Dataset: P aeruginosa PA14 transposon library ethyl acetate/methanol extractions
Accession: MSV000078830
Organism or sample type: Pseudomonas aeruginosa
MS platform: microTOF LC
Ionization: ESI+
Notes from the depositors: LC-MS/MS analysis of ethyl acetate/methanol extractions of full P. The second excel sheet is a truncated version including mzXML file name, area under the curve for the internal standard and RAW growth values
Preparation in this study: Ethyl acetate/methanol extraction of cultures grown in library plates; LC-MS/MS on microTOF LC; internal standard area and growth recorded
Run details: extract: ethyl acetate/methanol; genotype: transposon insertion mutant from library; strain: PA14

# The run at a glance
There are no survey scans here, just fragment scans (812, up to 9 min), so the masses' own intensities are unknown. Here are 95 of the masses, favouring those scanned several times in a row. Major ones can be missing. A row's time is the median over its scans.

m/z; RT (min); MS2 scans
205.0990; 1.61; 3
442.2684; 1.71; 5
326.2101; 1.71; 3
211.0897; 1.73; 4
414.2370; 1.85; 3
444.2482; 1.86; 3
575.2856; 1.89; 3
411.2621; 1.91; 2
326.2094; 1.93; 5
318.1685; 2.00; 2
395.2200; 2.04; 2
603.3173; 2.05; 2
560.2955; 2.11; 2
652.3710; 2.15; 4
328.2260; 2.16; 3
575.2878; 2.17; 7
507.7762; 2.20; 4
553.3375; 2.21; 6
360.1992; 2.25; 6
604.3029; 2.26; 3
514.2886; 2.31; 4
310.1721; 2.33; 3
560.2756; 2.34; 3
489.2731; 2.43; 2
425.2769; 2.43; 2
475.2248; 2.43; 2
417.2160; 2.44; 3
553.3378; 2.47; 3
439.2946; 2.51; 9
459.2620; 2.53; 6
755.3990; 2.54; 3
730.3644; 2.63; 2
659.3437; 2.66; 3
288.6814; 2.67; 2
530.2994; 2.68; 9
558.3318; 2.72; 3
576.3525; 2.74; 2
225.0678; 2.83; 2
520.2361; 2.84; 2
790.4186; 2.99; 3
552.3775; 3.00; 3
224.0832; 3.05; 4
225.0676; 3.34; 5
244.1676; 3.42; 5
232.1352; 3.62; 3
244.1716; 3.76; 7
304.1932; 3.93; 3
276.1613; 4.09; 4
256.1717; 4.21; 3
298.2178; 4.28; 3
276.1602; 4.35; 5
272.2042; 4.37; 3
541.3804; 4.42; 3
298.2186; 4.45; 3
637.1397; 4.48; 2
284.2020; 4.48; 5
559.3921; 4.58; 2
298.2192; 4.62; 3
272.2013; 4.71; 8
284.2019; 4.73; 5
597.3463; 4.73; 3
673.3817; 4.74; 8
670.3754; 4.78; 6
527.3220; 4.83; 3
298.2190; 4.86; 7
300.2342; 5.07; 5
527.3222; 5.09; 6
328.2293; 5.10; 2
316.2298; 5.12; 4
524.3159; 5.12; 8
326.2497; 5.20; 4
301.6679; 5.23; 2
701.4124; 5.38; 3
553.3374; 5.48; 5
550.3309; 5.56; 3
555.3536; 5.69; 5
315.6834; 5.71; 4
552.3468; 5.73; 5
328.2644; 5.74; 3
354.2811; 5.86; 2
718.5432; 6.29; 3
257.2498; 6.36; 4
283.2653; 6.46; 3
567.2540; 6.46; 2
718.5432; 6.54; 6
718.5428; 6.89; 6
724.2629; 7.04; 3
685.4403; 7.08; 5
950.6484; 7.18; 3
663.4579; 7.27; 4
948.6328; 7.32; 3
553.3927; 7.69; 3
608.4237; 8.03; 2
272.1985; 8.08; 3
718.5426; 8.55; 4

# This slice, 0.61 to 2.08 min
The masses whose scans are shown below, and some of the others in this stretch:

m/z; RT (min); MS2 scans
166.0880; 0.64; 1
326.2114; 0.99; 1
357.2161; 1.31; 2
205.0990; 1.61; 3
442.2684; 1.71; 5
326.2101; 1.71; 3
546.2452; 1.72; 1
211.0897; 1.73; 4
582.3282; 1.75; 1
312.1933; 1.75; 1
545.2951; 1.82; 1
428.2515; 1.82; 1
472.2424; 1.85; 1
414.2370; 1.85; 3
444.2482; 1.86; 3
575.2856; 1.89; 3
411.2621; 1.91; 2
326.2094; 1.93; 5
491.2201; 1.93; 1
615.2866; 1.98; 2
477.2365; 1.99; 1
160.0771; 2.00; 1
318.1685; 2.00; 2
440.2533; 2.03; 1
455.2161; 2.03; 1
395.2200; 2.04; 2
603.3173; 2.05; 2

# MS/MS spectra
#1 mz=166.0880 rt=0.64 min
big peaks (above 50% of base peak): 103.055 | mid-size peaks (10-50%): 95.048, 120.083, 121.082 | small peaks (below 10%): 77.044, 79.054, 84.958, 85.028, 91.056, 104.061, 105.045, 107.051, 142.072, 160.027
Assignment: [M+H]+ of C9H11NO2; a weak lead is Phenylalanine, NC(Cc1ccccc1)C(=O)O or something close to it. Estimated probability 0.51.
Candidates for C9H11NO2 [M+H]+, with the chance of each:
  Phenylalanine, NC(Cc1ccccc1)C(=O)O, p=0.34
  other, p=0.66
Annotated peaks:
  79.054 = C6H7+
  85.028 = C4H5O2+
  91.056 = C7H7+
  95.048 = C6H7O+
  103.055 = C8H7+
  107.051 = C7H7O+
  120.083 = C8H10N+

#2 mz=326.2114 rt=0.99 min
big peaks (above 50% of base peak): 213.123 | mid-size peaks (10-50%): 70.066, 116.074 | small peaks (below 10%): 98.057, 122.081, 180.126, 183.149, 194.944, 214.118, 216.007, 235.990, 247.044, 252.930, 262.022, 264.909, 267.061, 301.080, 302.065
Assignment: Likely formula C16H27N3O4 ([M+H]+, ion C16H28N3O4+). A better scan would help confirm this. Estimated probability 0.80.
Candidates for C16H27N3O4 [M+H]+, with the chance of each:
  Ile-Pro-Pro, CCC(C)C(N)C(=O)N1CCCC1C(=O)N1CCCC1C(=O)O, p=0.24
  Leu-Pro-Pro, CC(C)CC(N)C(=O)N1CCCC1C(=O)N1CCCC1C(=O)O, p=0.21
  other, p=0.55
Annotated peaks:
  70.066 = C4H8N+
  122.081 = C4H12NO3+
  183.149 = C10H19N2O+
  213.123 = C10H17N2O3+
  214.118 = C9H16N3O3+

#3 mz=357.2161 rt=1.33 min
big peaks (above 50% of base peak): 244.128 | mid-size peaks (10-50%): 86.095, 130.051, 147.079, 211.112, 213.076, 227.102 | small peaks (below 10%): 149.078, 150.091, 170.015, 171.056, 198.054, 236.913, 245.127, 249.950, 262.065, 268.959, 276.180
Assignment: Likely formula C16H28N4O5 ([M+H]+, ion C16H29N4O5+). A better scan would help confirm this. Estimated probability 0.92.
Candidates for C16H28N4O5 [M+H]+, with the chance of each:
  Ile-Pro-Gln, CCC(C)C(N)C(=O)N1CCCC1C(=O)NC(CCC(N)=O)C(=O)O, p=0.11
  Leu-Pro-Gln, CC(C)CC(N)C(=O)N1CCCC1C(=O)NC(CCC(N)=O)C(=O)O, p=0.07
  other, p=0.82
Annotated peaks:
  86.095 = C5H12N+
  130.051 = C5H8NO3+
  150.091 = C9H12NO+
  171.056 = C10H7N2O+
  213.076 = C10H13O5+
  227.102 = C10H15N2O4+
  244.128 = C10H18N3O4+
  276.180 = C13H26NO5+

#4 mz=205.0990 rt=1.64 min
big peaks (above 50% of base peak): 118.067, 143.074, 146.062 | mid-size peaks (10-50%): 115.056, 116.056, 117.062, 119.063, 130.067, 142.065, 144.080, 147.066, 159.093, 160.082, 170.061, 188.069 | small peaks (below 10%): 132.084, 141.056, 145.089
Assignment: [M+H]+ of C11H12N2O2, probably Tryptophan, NC(Cc1c[nH]c2ccccc12)C(=O)O. Estimated probability 0.70. Class: Indoles and derivatives.
Candidates for C11H12N2O2 [M+H]+, with the chance of each:
  Tryptophan, NC(Cc1c[nH]c2ccccc12)C(=O)O, p=0.70
  other, p=0.30
Annotated peaks:
  115.056 = C9H7+
  130.067 = C9H8N+ indolylmethyl (quinolinium)
  142.065 = C10H8N+
  144.080 = C10H10N+
  146.062 = C9H8NO+
  159.093 = C10H11N2+ tryptophan immonium
  170.061 = C11H8NO+
  188.069 = C11H10NO2+

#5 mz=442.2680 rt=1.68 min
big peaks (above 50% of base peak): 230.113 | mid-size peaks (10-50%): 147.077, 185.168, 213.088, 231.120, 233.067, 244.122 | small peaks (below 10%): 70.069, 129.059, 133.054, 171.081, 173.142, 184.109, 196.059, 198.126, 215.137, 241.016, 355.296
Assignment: Likely formula C20H35N5O6 ([M+H]+, ion C20H36N5O6+). A better scan would help confirm this. Estimated probability 0.73.
Candidates for C20H35N5O6 [M+H]+, with the chance of each:
  CCC(C)C(N)C(=O)NC(C(=O)N1CCCC1C(=O)NC(CC(N)=O)C(=O)O)C(C)C (in silico), p=0.08
  CC(C)CC(N)C(=O)NC(C(=O)N1CCCC1C(=O)NC(CC(N)=O)C(=O)O)C(C)C (in silico), p=0.04
  other, p=0.88
Annotated peaks:
  147.077 = C5H11N2O3+
  171.081 = C12H11O+
  184.109 = C8H14N3O2+
  196.059 = C9H10NO4+
  198.126 = C14H16N+
  213.088 = C9H13N2O4+
  230.113 = C9H16N3O4+
  233.067 = C10H9N4O3+

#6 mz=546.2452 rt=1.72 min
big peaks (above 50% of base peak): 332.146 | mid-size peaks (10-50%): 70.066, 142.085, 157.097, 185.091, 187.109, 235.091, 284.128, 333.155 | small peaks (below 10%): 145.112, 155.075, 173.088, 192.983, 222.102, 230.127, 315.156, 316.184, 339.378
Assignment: Likely formula C22H35N5O11 ([M+H]+, ion C22H36N5O11+). Estimated probability 0.90. Class: Polypeptides. A better scan would help confirm this.
Candidates for C22H35N5O11 [M+H]+, with the chance of each:
  CC(C)C(NC(=O)C(N)CC(=O)O)C(=O)N1CCCC1C(=O)NC(CO)C(=O)NC(CCC(=O)O)C(=O)O (in silico), p=0.17
  other, p=0.83
Annotated peaks:
  70.066 = C4H8N+
  142.085 = C7H12NO2+
  157.097 = C7H13N2O2+
  222.102 = C14H12N3+
  235.091 = C8H15N2O6+
  284.128 = C17H18NO3+

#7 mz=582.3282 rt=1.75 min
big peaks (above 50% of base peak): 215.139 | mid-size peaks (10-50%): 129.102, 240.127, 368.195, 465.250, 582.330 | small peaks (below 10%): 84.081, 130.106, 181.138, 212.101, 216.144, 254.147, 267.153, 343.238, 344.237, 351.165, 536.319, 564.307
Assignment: Likely formula C26H43N7O8 ([M+H]+, ion C26H44N7O8+). A better scan would help confirm this. Estimated probability 0.88.
Annotated peaks:
  84.081 = C5H10N+
  129.102 = C6H13N2O+
  215.139 = C10H19N2O3+
  368.195 = C16H26N5O5+
  536.319 = C25H42N7O6+
  582.330 = precursor

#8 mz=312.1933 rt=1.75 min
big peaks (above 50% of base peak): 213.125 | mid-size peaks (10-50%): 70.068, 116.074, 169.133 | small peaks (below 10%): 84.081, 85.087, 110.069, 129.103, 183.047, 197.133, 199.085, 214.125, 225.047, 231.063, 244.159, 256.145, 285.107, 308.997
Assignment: [M+H]+ of C15H25N3O4; a weak lead is Val-pro-pro, CC(C)C(N)C(=O)N1CCCC1C(=O)N1CCCC1C(=O)O or something close to it. Estimated probability 0.60.
Annotated peaks:
  84.081 = C5H10N+
  129.103 = C6H13N2O+
  169.133 = C9H17N2O+
  199.085 = C12H11N2O+
  213.125 = C10H17N2O3+

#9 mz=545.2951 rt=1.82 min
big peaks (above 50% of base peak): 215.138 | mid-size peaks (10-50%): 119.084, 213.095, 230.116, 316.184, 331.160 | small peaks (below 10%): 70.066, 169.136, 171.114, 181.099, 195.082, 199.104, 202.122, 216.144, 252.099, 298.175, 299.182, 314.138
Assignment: Likely formula C23H40N6O9 ([M+H]+, ion C23H41N6O9+). Estimated probability 0.90. Class: Carboxylic acids and derivatives. A better scan would help confirm this.
Candidates for C23H40N6O9 [M+H]+, with the chance of each:
  CC(C)C(NC(=O)C1CCCN1C(=O)C(NC(=O)C(CCC(N)=O)NC(=O)C(N)C(C)O)C(C)O)C(=O)O (in silico), p=0.19
  other, p=0.81
Annotated peaks:
  70.066 = C4H8N+
  119.084 = C9H11+
  171.114 = C8H15N2O2+
  181.099 = C9H13N2O2+
  199.104 = C4H15N4O5+
  202.122 = C13H16NO+
  215.138 = C10H19N2O3+
  252.099 = C11H14N3O4+
  314.138 = C13H20N3O6+

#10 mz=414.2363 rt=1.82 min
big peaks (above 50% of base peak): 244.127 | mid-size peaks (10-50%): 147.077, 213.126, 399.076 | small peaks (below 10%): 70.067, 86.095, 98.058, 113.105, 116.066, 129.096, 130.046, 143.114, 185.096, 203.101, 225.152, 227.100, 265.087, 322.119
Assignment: Likely formula C18H31N5O6 ([M+H]+, ion C18H32N5O6+). Estimated probability 0.85. Class: Polypeptides. A better scan would help confirm this.
Annotated peaks:
  70.067 = C4H8N+
  86.095 = C5H12N+
  147.077 = C5H11N2O3+
  185.096 = C13H13O+

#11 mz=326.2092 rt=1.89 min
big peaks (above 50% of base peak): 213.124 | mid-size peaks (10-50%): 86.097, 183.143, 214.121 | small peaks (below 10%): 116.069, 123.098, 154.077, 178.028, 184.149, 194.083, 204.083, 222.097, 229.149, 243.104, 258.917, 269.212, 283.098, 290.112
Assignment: Tentative composition C16H28N3O4+. A better scan would help confirm this. Estimated probability 0.66.
Candidates for C16H27N3O4 [M+H]+, with the chance of each:
  Ile-Pro-Pro, CCC(C)C(N)C(=O)N1CCCC1C(=O)N1CCCC1C(=O)O, p=0.19
  Leu-Pro-Pro, CC(C)CC(N)C(=O)N1CCCC1C(=O)N1CCCC1C(=O)O, p=0.19
  other, p=0.62
Annotated peaks:
  86.097 = C5H12N+
  116.069 = C5H10NO2+
  194.083 = C10H12NO3+
  213.124 = C10H17N2O3+

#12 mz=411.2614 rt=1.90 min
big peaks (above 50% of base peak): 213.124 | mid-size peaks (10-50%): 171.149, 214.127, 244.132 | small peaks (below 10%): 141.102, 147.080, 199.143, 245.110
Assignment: [M+H]+ of C20H34N4O5; a weak lead is CC(C)C(N)C(=O)NC(C(=O)N1CCCC1C(=O)N1CCCC1C(=O)O)C(C)C or something close to it. Estimated probability 0.57. Class: Polypeptides. A better scan would help confirm this.
Annotated peaks:
  141.102 = C7H13N2O+
  147.080 = C10H11O+
  171.149 = C9H19N2O+
  199.143 = C10H19N2O2+
  213.124 = C10H17N2O3+
  244.132 = C10H18N3O4+

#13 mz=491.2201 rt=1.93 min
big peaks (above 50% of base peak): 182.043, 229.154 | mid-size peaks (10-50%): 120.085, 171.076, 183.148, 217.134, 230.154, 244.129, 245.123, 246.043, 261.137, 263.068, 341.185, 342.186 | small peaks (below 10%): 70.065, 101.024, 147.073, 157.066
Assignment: Tentative composition C20H35N4O8S+. Estimated probability 0.64.
Annotated peaks:
  70.065 = C4H8N+
  101.024 = C4H5O3+
  120.085 = C5H14NS+
  157.066 = C11H9O+
  171.076 = C7H11N2O3+
  183.148 = C10H19N2O+
  229.154 = C11H21N2O3+
  230.154 = C15H20NO+
  244.129 = C10H18N3O4+
  246.043 = C9H12NO5S+

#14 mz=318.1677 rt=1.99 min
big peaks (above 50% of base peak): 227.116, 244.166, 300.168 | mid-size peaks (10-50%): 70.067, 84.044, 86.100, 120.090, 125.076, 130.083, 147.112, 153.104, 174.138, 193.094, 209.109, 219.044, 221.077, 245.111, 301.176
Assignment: Tentative composition C18H24NO4+. A better scan would help confirm this. Much of the strong signal is not assigned to this ion.

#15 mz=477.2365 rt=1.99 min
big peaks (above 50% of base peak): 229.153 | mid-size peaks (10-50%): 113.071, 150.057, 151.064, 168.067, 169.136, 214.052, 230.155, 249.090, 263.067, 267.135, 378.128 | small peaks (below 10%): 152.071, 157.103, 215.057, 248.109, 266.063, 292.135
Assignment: Likely formula C20H36N4O7S ([M+H]+, ion C20H37N4O7S+). A better scan would help confirm this. Estimated probability 0.82.
Candidates for C20H36N4O7S [M+H]+, with the chance of each:
  CCC(C)C(NC(=O)C1CCCN1C(=O)C(CCS(C)=O)NC(=O)C(N)C(C)O)C(=O)O (in silico), p=0.07
  CC(C)CC(NC(=O)C1CCCN1C(=O)C(CCS(C)=O)NC(=O)C(N)C(C)O)C(=O)O (in silico), p=0.03
  other, p=0.90
Annotated peaks:
  113.071 = C5H9N2O+
  152.071 = C8H10NO2+
  229.153 = C11H21N2O3+
  292.135 = C11H22N3O4S+

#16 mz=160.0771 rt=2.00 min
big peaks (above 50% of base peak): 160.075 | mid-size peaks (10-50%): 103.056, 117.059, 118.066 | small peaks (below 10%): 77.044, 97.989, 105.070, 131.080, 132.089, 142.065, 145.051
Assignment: Tentative composition C10H10NO+. A better scan would help confirm this. Estimated probability 0.71.
Candidates for C10H9NO [M+H]+, with the chance of each:
  Hydroxymethylquinoline, Cc1cc(O)c2ccccc2n1, p=0.24
  other, p=0.76
Annotated peaks:
  103.056 = C8H7+
  105.070 = C8H9+
  118.066 = C8H8N+
  142.065 = C10H8N+
  160.075 = precursor

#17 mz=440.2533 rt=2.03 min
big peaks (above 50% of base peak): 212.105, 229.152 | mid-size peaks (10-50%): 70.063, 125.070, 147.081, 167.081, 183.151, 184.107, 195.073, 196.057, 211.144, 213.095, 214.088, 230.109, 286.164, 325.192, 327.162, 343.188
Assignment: Likely formula C20H33N5O6 ([M+H]+, ion C20H34N5O6+). A better scan would help confirm this. Estimated probability 0.89.
Candidates for C20H33N5O6 [M+H]+, with the chance of each:
  CCC(C)C(N)C(=O)N1CCCC1C(=O)NC(CC(N)=O)C(=O)N1CCCC1C(=O)O (in silico), p=0.05
  CC(C)CC(N)C(=O)N1CCCC1C(=O)NC(CC(N)=O)C(=O)N1CCCC1C(=O)O (in silico), p=0.05
  other, p=0.90
Annotated peaks:
  70.063 = C4H8N+
  147.081 = C10H11O+
  167.081 = C8H11N2O2+
  183.151 = C10H19N2O+
  184.107 = C8H14N3O2+
  195.073 = C4H11N4O5+
  196.057 = C4H10N3O6+
  211.144 = C11H19N2O2+
  214.088 = C13H12NO2+
  229.152 = C11H21N2O3+
  286.164 = C14H24NO5+
  343.188 = C16H27N2O6+

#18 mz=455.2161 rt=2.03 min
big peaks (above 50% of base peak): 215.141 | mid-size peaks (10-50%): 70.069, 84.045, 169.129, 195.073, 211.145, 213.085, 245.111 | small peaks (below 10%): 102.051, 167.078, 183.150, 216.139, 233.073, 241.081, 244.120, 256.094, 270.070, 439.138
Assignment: Likely formula C20H30N4O8 ([M+H]+, ion C20H31N4O8+). A better scan would help confirm this. Estimated probability 0.80.
Candidates for C20H30N4O8 [M+H]+, with the chance of each:
  CC(C)C(NC(=O)C1CCCN1C(=O)C(CCC(=O)O)NC(=O)C1CCC(=O)N1)C(=O)O (in silico), p=0.13
  other, p=0.87
Annotated peaks:
  84.045 = C4H6NO+
  183.150 = C10H19N2O+
  195.073 = C4H11N4O5+
  211.145 = C11H19N2O2+
  216.139 = C14H18NO+
  241.081 = C10H13N2O5+
  256.094 = C10H14N3O5+
  270.070 = C10H12N3O6+

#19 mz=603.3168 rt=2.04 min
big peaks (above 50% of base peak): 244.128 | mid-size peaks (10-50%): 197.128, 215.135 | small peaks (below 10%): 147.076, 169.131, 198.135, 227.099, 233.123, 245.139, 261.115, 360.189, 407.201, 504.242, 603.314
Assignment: Tentative composition C29H43N6O8+. Estimated probability 0.58.
Candidates for C29H42N6O8 [M+H]+, with the chance of each:
  CC(C)C(N)C(=O)N1CCCC1C(=O)NC(Cc1ccc(O)cc1)C(=O)N1CCCC1C(=O)NC(CCC(N)=O)C(=O)O, p=0.31
  other, p=0.69
Annotated peaks:
  147.076 = C5H11N2O3+
  197.128 = C10H17N2O2+
  198.135 = C8H16N5O+
  227.099 = C5H15N4O6+
  233.123 = C8H17N4O4+
  244.128 = C10H18N3O4+
  504.242 = C24H34N5O7+
  603.314 = precursor

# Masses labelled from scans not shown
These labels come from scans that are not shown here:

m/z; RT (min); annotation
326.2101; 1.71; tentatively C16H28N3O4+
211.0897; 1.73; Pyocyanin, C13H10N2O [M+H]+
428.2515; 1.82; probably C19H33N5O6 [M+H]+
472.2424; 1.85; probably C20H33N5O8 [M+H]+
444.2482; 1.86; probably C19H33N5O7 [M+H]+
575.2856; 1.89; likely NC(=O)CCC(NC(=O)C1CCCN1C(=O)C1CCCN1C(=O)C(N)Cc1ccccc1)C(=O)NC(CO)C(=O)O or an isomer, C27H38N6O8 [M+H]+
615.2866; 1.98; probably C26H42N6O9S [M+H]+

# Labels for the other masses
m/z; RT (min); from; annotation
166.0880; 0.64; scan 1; tentatively Phenylalanine or an isomer, C9H11NO2 [M+H]+
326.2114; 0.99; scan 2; probably C16H27N3O4 [M+H]+
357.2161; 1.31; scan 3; probably C16H28N4O5 [M+H]+
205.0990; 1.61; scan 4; likely Tryptophan, C11H12N2O2 [M+H]+
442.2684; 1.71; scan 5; probably C20H35N5O6 [M+H]+
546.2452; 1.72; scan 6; probably C22H35N5O11 [M+H]+
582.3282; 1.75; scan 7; probably C26H43N7O8 [M+H]+
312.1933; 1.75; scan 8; tentatively Val-pro-pro or an isomer, C15H25N3O4 [M+H]+
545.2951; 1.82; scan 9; probably C23H40N6O9 [M+H]+
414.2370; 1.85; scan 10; probably C18H31N5O6 [M+H]+
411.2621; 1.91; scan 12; tentatively CC(C)C(N)C(=O)NC(C(=O)N1CCCC1C(=O)N1CCCC1C(=O)O)C(C)C or an isomer, C20H34N4O5 [M+H]+
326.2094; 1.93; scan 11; tentatively C16H28N3O4+
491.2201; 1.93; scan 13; tentatively C20H35N4O8S+
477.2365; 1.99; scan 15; probably C20H36N4O7S [M+H]+
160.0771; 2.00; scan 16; tentatively C10H10NO+
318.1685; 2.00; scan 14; tentatively C18H24NO4+ (the spectrum may be mixed)
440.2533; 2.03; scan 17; probably C20H33N5O6 [M+H]+
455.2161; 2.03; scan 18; probably C20H30N4O8 [M+H]+
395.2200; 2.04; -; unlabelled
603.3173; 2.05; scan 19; tentatively C29H43N6O8+